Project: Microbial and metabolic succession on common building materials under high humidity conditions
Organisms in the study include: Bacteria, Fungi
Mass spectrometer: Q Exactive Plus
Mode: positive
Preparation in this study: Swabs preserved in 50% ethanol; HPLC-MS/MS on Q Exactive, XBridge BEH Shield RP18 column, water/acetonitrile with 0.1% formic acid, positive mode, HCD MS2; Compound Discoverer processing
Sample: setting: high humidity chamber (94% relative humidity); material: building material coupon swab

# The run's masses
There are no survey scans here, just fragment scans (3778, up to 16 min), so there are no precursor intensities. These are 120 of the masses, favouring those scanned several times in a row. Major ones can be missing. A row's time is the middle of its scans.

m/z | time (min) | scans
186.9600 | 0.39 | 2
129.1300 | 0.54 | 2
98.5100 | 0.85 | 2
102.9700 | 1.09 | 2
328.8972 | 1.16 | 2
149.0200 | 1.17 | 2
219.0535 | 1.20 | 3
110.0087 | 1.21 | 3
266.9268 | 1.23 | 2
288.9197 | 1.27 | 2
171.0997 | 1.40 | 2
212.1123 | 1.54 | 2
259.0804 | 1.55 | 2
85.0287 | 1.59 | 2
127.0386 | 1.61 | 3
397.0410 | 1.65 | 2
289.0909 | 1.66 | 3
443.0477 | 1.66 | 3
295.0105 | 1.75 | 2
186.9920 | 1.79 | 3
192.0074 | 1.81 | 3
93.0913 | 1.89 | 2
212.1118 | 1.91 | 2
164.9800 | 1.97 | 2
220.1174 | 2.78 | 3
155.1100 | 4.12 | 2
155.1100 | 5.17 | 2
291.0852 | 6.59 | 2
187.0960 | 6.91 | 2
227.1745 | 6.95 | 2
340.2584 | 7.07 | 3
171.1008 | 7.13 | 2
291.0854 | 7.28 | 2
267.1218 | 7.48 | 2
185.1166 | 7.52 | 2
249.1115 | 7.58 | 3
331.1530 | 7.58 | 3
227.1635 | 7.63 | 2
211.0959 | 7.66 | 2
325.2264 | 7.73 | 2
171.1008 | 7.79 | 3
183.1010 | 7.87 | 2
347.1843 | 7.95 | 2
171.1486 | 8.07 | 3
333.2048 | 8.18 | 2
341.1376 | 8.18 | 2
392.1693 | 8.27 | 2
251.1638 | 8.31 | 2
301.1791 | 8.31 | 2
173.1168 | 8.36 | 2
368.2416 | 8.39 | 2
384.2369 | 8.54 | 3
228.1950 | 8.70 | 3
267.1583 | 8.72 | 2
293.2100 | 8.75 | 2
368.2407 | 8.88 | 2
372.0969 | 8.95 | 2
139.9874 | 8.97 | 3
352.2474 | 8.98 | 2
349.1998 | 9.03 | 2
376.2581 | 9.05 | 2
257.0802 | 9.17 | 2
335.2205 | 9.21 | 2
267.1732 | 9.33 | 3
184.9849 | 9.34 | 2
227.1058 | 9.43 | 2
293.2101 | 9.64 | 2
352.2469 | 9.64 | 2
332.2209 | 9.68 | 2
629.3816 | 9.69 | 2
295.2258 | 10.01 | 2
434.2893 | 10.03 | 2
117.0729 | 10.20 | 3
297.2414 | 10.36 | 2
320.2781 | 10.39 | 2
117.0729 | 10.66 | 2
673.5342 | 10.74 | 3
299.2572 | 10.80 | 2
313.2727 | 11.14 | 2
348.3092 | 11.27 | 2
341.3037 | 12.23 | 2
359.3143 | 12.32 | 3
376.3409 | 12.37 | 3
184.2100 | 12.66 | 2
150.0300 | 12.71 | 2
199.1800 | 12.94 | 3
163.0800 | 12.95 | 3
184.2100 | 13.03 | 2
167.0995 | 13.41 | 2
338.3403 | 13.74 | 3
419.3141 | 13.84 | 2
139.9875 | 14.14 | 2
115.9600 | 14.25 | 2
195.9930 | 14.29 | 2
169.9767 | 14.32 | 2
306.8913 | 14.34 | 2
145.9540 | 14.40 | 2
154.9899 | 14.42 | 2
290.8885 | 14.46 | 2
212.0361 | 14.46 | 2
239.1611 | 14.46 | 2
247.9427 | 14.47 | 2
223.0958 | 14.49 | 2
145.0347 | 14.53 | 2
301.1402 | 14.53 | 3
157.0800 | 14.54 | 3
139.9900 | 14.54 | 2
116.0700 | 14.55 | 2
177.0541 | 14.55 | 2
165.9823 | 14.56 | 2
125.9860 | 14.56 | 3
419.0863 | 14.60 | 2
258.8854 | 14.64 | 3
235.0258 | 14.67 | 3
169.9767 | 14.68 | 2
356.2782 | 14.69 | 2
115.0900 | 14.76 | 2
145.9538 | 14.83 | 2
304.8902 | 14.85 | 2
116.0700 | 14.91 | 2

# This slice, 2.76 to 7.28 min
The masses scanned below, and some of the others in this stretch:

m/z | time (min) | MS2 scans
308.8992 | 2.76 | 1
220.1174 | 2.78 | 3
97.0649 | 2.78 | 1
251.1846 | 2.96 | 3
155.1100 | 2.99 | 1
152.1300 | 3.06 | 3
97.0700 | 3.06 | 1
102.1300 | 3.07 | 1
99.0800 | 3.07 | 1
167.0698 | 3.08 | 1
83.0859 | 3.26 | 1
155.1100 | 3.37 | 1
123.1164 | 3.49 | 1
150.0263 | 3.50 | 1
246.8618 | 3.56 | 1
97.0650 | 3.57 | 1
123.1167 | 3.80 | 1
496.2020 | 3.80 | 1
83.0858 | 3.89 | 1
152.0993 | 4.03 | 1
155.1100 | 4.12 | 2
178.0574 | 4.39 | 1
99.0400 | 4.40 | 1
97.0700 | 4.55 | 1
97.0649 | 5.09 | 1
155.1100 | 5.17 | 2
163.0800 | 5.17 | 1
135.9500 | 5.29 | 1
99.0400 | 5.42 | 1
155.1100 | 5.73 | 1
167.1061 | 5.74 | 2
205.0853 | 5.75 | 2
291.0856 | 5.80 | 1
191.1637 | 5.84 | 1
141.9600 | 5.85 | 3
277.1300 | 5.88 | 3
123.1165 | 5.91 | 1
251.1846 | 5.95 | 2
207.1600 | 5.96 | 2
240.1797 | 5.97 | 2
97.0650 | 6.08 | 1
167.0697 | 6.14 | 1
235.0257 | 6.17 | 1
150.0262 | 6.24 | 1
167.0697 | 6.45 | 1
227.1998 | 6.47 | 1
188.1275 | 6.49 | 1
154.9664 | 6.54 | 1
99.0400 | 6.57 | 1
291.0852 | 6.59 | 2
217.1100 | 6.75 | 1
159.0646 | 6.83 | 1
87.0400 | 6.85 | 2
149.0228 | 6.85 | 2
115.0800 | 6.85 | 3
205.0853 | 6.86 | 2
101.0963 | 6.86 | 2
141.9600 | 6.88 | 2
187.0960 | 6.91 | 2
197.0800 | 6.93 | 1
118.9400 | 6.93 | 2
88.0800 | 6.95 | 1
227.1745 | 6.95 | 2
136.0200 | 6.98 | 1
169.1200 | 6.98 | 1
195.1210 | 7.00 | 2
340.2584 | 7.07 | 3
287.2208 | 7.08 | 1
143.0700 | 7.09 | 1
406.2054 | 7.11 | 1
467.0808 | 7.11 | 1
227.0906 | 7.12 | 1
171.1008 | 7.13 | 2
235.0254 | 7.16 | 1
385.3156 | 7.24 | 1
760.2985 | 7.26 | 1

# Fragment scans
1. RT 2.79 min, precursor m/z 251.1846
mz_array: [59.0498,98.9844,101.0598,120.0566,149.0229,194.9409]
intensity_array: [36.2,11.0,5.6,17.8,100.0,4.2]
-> Ion formula probably C12H27O5+. The call may need more than this one scan. Some main peaks are unassigned, so the spectrum may be mixed.

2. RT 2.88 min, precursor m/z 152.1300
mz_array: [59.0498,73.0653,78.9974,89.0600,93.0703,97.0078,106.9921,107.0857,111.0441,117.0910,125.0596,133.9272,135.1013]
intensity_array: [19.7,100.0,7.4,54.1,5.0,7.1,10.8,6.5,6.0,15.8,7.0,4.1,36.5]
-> By mass alone: 107.0857 C8H11+.

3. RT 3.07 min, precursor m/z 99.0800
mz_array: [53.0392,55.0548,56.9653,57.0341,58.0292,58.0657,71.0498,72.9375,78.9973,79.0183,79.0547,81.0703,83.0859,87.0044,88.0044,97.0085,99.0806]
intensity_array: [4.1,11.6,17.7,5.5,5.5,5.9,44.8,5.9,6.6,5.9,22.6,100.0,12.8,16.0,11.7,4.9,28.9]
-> Composition C6H11O+; not identified further. (p = 0.92).
Peak assignments: 99.0806 C6H11O+ precursor | 81.0703 C6H9+ (loss of H2O) | 71.0498 C4H7O+ (loss of C2H4) | 57.0341 C3H5O+ (loss of C3H6) | 55.0548 C4H7+ (loss of C2H4O) | 53.0392 C4H5+ (loss of C2H6O)

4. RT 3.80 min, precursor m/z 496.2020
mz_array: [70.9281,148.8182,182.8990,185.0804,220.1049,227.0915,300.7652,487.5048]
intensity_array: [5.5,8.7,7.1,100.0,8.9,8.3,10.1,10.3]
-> Ion formula probably C20H34NO13+. (p = 0.57).
Peak assignments: 227.0915 C11H15O5+ | 185.0804 C9H13O4+
Candidates for C20H30O13 [M+NH4]+, with the chance of each: COc1cc(OC2OC(COC3OCC(O)C(O)C3O)C(O)C(O)C2O)cc(OC)c1OC 0.20 | something else 0.80

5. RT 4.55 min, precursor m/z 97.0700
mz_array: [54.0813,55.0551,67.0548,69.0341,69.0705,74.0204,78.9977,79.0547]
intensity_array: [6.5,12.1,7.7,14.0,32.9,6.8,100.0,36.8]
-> No confident match or formula.

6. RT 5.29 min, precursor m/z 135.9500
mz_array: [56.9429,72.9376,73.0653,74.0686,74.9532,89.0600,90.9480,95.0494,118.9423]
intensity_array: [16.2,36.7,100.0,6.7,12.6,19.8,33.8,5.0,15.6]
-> Not annotated.

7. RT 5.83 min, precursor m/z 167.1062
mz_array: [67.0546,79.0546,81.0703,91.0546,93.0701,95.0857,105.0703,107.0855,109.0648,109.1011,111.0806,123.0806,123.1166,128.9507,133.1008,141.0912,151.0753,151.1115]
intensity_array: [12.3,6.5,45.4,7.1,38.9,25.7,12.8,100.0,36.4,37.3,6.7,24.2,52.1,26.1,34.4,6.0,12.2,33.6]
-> Likely formula C10H14O2 ([M+H]+, ion C10H15O2+). (p = 0.76).
Peak assignments: 151.0753 C9H11O2+ (loss of CH4) | 141.0912 C8H13O2+ (loss of C2H2) | 123.1166 C9H15+ (loss of CO2) | 123.0806 C8H11O+ (loss of C2H4O) | 111.0806 C7H11O+ (loss of C3H4O) | 109.1011 C8H13+ (loss of C2H2O2) | 109.0648 C7H9O+ (loss of C3H6O) | 107.0855 C8H11+ (loss of C2H4O2) | 105.0703 C8H9+ (loss of C2H6O2) | 95.0857 C7H11+ (loss of C3H4O2) | 93.0701 C7H9+ (loss of C3H6O2) | 91.0546 C7H7+ (loss of C3H8O2) | 81.0703 C6H9+ (loss of C4H6O2) | 79.0546 C6H7+ (loss of C4H8O2) | 67.0546 C5H7+
Candidates for C10H14O2 [M+H]+, with the chance of each: Nepetalactone, CC1=COC(=O)C2C(C)CCC12 0.07 | Wine lactone, CC1=CC2OC(=O)C(C)C2CC1 0.04 | something else 0.89

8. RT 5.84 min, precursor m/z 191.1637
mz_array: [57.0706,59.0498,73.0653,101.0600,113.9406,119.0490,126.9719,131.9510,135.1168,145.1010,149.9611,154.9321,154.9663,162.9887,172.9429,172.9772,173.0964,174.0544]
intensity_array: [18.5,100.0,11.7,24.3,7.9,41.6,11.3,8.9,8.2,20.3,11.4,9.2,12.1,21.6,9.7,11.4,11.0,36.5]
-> Likely formula C10H22O3 ([M+H]+, ion C10H23O3+). Some main peaks are unassigned, so the spectrum may be mixed.

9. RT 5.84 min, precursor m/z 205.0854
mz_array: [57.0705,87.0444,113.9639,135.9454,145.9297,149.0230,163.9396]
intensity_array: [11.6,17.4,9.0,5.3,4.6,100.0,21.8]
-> Composition C12H13O3+; not identified further. A better scan would help confirm this. (p = 0.98).
Peak assignments: 149.0230 C8H5O3+ (loss of C4H8) | 87.0444 C4H7O2+ | 57.0705 C4H9+
Candidates for C12H14O4 [M+H-H2O]+, with the chance of each: Monobutyl phthalate, CCCCOC(=O)c1ccccc1C(=O)O 0.15 | Diethyl phthalate, CCOC(=O)c1ccccc1C(=O)OCC 0.03 | something else 0.82

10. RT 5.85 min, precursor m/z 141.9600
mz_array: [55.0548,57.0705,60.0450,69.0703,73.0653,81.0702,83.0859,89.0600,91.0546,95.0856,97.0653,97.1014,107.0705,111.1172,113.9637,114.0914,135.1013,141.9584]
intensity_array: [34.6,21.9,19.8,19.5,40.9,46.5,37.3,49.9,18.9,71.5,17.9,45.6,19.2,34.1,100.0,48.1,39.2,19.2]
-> Not annotated.

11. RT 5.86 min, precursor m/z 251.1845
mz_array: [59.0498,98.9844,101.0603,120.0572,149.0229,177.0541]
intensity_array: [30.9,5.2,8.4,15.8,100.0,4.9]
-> Ion formula probably C12H27O5+. The call may need more than this one scan. Some main peaks are unassigned, so the spectrum may be mixed.

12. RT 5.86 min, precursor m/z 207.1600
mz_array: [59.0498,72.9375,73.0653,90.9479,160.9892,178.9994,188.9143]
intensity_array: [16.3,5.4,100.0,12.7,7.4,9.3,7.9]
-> By mass alone: 73.0653 C4H9O+, 59.0498 C3H7O+.

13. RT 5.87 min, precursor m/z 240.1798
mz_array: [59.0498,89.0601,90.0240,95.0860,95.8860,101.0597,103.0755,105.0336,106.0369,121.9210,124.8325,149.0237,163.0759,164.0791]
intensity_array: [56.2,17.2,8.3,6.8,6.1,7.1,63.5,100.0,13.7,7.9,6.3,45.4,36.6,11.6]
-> Composition C10H26NO5+; not identified further.

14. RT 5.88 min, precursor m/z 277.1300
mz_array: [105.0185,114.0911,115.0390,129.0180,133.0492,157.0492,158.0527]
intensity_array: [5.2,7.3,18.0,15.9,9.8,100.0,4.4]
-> By mass alone: 115.0390 C5H7O3+, 105.0185 C3H5O4+.

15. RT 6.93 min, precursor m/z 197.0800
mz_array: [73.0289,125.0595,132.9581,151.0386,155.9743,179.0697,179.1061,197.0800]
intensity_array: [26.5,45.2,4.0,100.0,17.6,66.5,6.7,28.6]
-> [M+H]+ of C10H12O4; best candidate, uncertain: beta-Hydroxypropiovanillone, COc1cc(C(=O)CCO)ccc1O. (p = 0.55). Class: Organooxygen compounds.
Peak assignments: 197.0800 C10H13O4+ precursor | 179.0697 C10H11O3+ (loss of H2O) | 151.0386 C8H7O3+ (loss of C2H6O) | 125.0595 C7H9O2+ (loss of C3H4O2) | 73.0289 C3H5O2+
Candidates for C10H12O4 [M+H]+, with the chance of each: beta-Hydroxypropiovanillone, COc1cc(C(=O)CCO)ccc1O 0.55 | 3-hydroxy-1-(3-hydroxy-4-methoxyphenyl)propan-1-one, COc1ccc(C(=O)CCO)cc1O 0.03 | something else 0.42

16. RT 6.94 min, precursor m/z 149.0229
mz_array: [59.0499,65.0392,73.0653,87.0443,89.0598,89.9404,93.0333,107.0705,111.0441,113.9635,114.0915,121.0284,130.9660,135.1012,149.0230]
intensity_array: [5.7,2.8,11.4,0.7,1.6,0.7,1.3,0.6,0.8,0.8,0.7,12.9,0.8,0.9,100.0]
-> Composition C8H5O3+; not identified further. Possibly formed in the source.

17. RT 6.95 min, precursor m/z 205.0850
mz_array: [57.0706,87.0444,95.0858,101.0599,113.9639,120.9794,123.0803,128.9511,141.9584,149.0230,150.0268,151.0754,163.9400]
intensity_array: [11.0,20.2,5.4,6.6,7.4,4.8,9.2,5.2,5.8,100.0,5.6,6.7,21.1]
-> [M+H-H2O]+ of C12H14O4; best candidate, uncertain: Monobutyl phthalate, CCCCOC(=O)c1ccccc1C(=O)O. (p = 0.62).
Peak assignments: 151.0754 C9H11O2+ (loss of C3H2O) | 149.0230 C8H5O3+ (loss of C4H8) | 123.0803 C8H11O+ (loss of C4H2O2) | 101.0599 C5H9O2+ | 87.0444 C4H7O2+ | 57.0706 C4H9+
Candidates for C12H14O4 [M+H-H2O]+, with the chance of each: Monobutyl phthalate, CCCCOC(=O)c1ccccc1C(=O)O 0.62 | something else 0.38

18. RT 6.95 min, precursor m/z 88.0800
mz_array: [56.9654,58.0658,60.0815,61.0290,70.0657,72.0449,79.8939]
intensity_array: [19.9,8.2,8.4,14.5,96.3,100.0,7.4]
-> No annotation.

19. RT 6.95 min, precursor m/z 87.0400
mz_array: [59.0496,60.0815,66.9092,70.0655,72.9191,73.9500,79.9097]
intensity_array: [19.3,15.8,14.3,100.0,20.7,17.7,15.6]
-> Unknown.

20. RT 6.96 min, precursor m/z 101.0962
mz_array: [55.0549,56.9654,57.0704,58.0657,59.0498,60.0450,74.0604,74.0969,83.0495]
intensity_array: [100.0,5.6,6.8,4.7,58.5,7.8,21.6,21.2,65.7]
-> Likely formula C6H12O ([M+H]+, ion C6H13O+). (p = 0.72).
Peak assignments: 59.0498 C3H7O+ (loss of C3H6) | 57.0704 C4H9+ (loss of C2H4O) | 55.0549 C4H7+ (loss of C2H6O)
Candidates for C6H12O [M+H]+, with the chance of each: Methyl isobutyl ketone, CC(=O)CC(C)C 0.46 | something else 0.54

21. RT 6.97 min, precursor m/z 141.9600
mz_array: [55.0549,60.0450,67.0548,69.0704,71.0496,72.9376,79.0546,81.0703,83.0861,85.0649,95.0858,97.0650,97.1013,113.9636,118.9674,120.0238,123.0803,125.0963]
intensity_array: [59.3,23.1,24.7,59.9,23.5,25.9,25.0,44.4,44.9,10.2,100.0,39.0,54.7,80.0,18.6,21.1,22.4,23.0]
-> No annotation.

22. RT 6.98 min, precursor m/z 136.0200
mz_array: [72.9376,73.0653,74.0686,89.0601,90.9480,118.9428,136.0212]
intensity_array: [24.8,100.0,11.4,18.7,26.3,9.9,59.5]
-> No confident match or formula.

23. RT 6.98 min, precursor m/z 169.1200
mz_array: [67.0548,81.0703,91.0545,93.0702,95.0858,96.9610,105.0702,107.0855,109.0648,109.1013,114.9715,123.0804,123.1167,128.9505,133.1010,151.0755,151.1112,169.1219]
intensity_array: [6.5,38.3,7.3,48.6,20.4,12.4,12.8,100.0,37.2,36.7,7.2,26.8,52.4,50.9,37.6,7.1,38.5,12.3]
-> Likely formula C10H16O2 ([M+H]+, ion C10H17O2+). (p = 0.86).
Peak assignments: 169.1219 C10H17O2+ precursor | 151.1112 C10H15O+ (loss of H2O) | 133.1010 C10H13+ (loss of 2 H2O) | 123.1167 C9H15+ (loss of CH2O2) | 123.0804 C8H11O+ (loss of C2H6O) | 109.1013 C8H13+ (loss of C2H4O2) | 109.0648 C7H9O+ (loss of C3H8O) | 107.0855 C8H11+ (loss of C2H6O2) | 105.0702 C8H9+ | 95.0858 C7H11+ (loss of C3H6O2) | 93.0702 C7H9+ (loss of C3H8O2) | 91.0545 C7H7+ | 81.0703 C6H9+ (loss of C4H8O2) | 67.0548 C5H7+

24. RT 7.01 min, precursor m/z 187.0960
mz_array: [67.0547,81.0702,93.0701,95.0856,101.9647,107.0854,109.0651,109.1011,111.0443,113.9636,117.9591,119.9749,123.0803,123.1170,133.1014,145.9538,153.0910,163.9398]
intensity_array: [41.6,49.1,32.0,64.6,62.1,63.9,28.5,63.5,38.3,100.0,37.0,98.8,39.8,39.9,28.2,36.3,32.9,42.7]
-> Composition C9H15O4+; not identified further. (p = 0.99).
Peak assignments: 123.0803 C8H11O+ (loss of CH2O2 + H2O) | 111.0443 C6H7O2+ (loss of C3H8O2) | 109.1011 C8H13+ (loss of CH2O4) | 109.0651 C7H9O+ (loss of C2H6O3) | 107.0854 C8H11+ (loss of CH4O4) | 95.0856 C7H11+ (loss of C2H4O4) | 93.0701 C7H9+ (loss of C2H6O4) | 81.0702 C6H9+ | 67.0547 C5H7+

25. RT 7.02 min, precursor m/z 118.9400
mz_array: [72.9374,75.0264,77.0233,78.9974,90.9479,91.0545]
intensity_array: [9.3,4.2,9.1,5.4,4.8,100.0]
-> Unknown.

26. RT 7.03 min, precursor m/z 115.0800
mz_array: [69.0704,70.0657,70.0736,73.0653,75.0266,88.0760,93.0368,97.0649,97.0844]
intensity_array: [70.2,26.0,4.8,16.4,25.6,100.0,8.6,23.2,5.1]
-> No annotation.

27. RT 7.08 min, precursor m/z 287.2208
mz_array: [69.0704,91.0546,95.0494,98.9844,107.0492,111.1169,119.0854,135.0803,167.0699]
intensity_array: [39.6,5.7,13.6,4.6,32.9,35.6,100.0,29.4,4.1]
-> [M+H]+ of C16H30O4, probably 2,2,4-Trimethyl-1,3-pentadienol diisobutyrate, CC(C)C(=O)OCC(C)(C)C(OC(=O)C(C)C)C(C)C. (p = 0.81).
Peak assignments: 135.0803 C9H11O+ | 119.0854 C9H11+ | 111.1169 C8H15+ | 107.0492 C7H7O+ | 95.0494 C6H7O+ | 91.0546 C7H7+ | 69.0704 C5H9+
Candidates for C16H30O4 [M+H]+, with the chance of each: 2,2,4-Trimethyl-1,3-pentadienol diisobutyrate, CC(C)C(=O)OCC(C)(C)C(OC(=O)C(C)C)C(C)C 0.81 | something else 0.19

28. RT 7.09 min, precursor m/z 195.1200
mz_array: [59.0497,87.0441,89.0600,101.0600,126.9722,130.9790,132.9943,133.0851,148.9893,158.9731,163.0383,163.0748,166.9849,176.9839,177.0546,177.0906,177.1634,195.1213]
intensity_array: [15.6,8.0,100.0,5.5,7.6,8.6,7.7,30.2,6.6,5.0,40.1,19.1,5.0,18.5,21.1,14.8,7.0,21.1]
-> Unassigned.

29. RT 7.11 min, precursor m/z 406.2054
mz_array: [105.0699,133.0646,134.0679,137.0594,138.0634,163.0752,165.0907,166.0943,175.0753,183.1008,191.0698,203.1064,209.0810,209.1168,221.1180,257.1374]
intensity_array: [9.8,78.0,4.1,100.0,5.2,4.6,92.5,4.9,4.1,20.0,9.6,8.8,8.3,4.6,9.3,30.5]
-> Likely formula C18H28O9 ([M+NH4]+, ion C18H32NO9+). (p = 0.98).
Peak assignments: 257.1374 C13H21O5+ | 221.1180 C13H17O3+ | 209.1168 C12H17O3+ | 209.0810 C11H13O4+ | 203.1064 C13H15O2+ | 191.0698 C11H11O3+ | 183.1008 C10H15O3+ | 175.0753 C11H11O2+ | 165.0907 C10H13O2+ | 163.0752 C10H11O2+ | 137.0594 C8H9O2+ | 133.0646 C9H9O+ | 105.0699 C8H9+
Candidates for C18H28O9 [M+NH4]+, with the chance of each: COc1cc(CCCO)ccc1OC(CO)COC1OCC(O)C(O)C1O 0.48 | something else 0.52

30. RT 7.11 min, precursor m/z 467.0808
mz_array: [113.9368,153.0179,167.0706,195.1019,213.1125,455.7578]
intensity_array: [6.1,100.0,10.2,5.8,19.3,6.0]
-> Composition C20H19O13+; not identified further. (p = 0.92).
Peak assignments: 167.0706 C9H11O3+ | 153.0179 C7H5O4+

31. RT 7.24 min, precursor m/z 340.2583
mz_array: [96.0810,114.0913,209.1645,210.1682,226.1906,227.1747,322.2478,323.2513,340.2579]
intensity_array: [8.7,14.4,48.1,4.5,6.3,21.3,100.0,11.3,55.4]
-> Composition C18H34N3O3+; not identified further. (p = 1.00).
Peak assignments: 340.2579 C18H34N3O3+ precursor | 322.2478 C18H32N3O2+ (loss of H2O) | 227.1747 C12H23N2O2+ | 226.1906 C12H24N3O+ | 209.1645 C12H21N2O+ | 114.0913 C6H12NO+ | 96.0810 C6H10N+

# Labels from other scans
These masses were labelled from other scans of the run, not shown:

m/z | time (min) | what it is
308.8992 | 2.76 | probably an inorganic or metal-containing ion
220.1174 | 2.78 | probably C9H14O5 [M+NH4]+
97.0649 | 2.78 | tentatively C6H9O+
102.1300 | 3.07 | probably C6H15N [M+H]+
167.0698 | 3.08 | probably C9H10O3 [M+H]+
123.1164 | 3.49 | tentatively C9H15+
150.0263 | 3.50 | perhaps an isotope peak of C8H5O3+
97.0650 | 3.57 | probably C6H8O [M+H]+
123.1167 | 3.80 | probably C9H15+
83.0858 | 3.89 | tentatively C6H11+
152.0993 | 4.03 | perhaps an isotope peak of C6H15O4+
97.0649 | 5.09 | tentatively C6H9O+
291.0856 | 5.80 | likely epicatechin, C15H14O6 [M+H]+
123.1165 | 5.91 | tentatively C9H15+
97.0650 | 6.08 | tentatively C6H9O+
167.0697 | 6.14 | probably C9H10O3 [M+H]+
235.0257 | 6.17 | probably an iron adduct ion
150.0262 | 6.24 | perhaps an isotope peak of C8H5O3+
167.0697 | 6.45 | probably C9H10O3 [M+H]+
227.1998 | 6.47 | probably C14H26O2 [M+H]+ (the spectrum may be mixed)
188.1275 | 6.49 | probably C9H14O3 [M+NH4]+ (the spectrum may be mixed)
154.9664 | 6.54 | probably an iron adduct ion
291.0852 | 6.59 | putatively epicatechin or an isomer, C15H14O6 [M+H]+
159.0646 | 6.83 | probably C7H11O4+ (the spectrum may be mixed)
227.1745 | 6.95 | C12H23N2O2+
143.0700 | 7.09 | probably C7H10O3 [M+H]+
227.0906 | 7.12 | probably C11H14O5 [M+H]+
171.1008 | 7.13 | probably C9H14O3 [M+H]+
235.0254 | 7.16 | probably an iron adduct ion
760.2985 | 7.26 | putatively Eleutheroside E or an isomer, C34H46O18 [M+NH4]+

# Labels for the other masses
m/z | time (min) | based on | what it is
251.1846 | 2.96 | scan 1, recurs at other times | tentatively C12H27O5+ (the spectrum may be mixed) (perhaps background, or a peak's tail)
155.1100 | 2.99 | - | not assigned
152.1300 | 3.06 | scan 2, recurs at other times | not assigned (perhaps background, or a peak's tail)
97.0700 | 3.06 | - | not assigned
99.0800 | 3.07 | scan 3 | C6H11O+
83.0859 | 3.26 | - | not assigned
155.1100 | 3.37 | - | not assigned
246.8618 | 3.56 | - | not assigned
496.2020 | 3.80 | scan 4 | tentatively C20H34NO13+
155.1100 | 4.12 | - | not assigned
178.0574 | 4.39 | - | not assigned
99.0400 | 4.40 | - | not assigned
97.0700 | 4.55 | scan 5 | not assigned
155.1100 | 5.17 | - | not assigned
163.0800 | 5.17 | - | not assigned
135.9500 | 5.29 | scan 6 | not assigned
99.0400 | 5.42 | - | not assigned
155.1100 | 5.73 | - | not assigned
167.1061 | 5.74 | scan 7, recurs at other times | probably C10H14O2 [M+H]+ (perhaps background, or a peak's tail)
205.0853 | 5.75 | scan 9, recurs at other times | probably C12H13O3+ (perhaps background, or a peak's tail)
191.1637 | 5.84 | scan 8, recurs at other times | probably C10H22O3 [M+H]+ (the spectrum may be mixed) (perhaps background, or a peak's tail)
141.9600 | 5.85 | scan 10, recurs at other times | not assigned (perhaps background, or a peak's tail)
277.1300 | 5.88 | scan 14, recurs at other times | not assigned (perhaps background, or a peak's tail)
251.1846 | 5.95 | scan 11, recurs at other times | tentatively C12H27O5+ (the spectrum may be mixed) (perhaps background, or a peak's tail)
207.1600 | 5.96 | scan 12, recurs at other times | not assigned (perhaps background, or a peak's tail)
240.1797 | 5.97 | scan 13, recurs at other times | probably C10H26NO5+ (perhaps background, or a peak's tail)
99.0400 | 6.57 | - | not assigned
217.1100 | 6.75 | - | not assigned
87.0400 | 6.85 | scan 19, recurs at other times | not assigned (perhaps background, or a peak's tail)
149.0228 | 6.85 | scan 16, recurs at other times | probably C8H5O3+ (perhaps background, or a peak's tail)
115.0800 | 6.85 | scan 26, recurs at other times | not assigned (perhaps background, or a peak's tail)
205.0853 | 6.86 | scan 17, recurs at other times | tentatively Monobutyl phthalate, C12H14O4 [M+H-H2O]+, usually a lab contaminant (perhaps background, or a peak's tail)
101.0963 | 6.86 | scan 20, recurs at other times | probably C6H12O [M+H]+ (perhaps background, or a peak's tail)
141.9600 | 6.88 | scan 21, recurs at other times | not assigned (perhaps background, or a peak's tail)
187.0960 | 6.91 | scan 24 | C9H15O4+
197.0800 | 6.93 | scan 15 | tentatively beta-Hydroxypropiovanillone, C10H12O4 [M+H]+
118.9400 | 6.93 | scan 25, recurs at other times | not assigned (perhaps background, or a peak's tail)
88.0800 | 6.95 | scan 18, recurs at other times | not assigned (perhaps background, or a peak's tail)
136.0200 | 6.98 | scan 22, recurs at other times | not assigned (perhaps background, or a peak's tail)
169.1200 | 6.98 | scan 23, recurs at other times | probably C10H16O2 [M+H]+ (perhaps background, or a peak's tail)
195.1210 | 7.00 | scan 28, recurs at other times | not assigned (perhaps background, or a peak's tail)
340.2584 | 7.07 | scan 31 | C18H34N3O3+
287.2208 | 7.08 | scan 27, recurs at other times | likely 2,2,4-Trimethyl-1,3-pentadienol diisobutyrate, C16H30O4 [M+H]+, usually a lab contaminant (perhaps background, or a peak's tail)
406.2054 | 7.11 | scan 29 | probably C18H28O9 [M+NH4]+
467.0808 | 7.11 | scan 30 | C20H19O13+
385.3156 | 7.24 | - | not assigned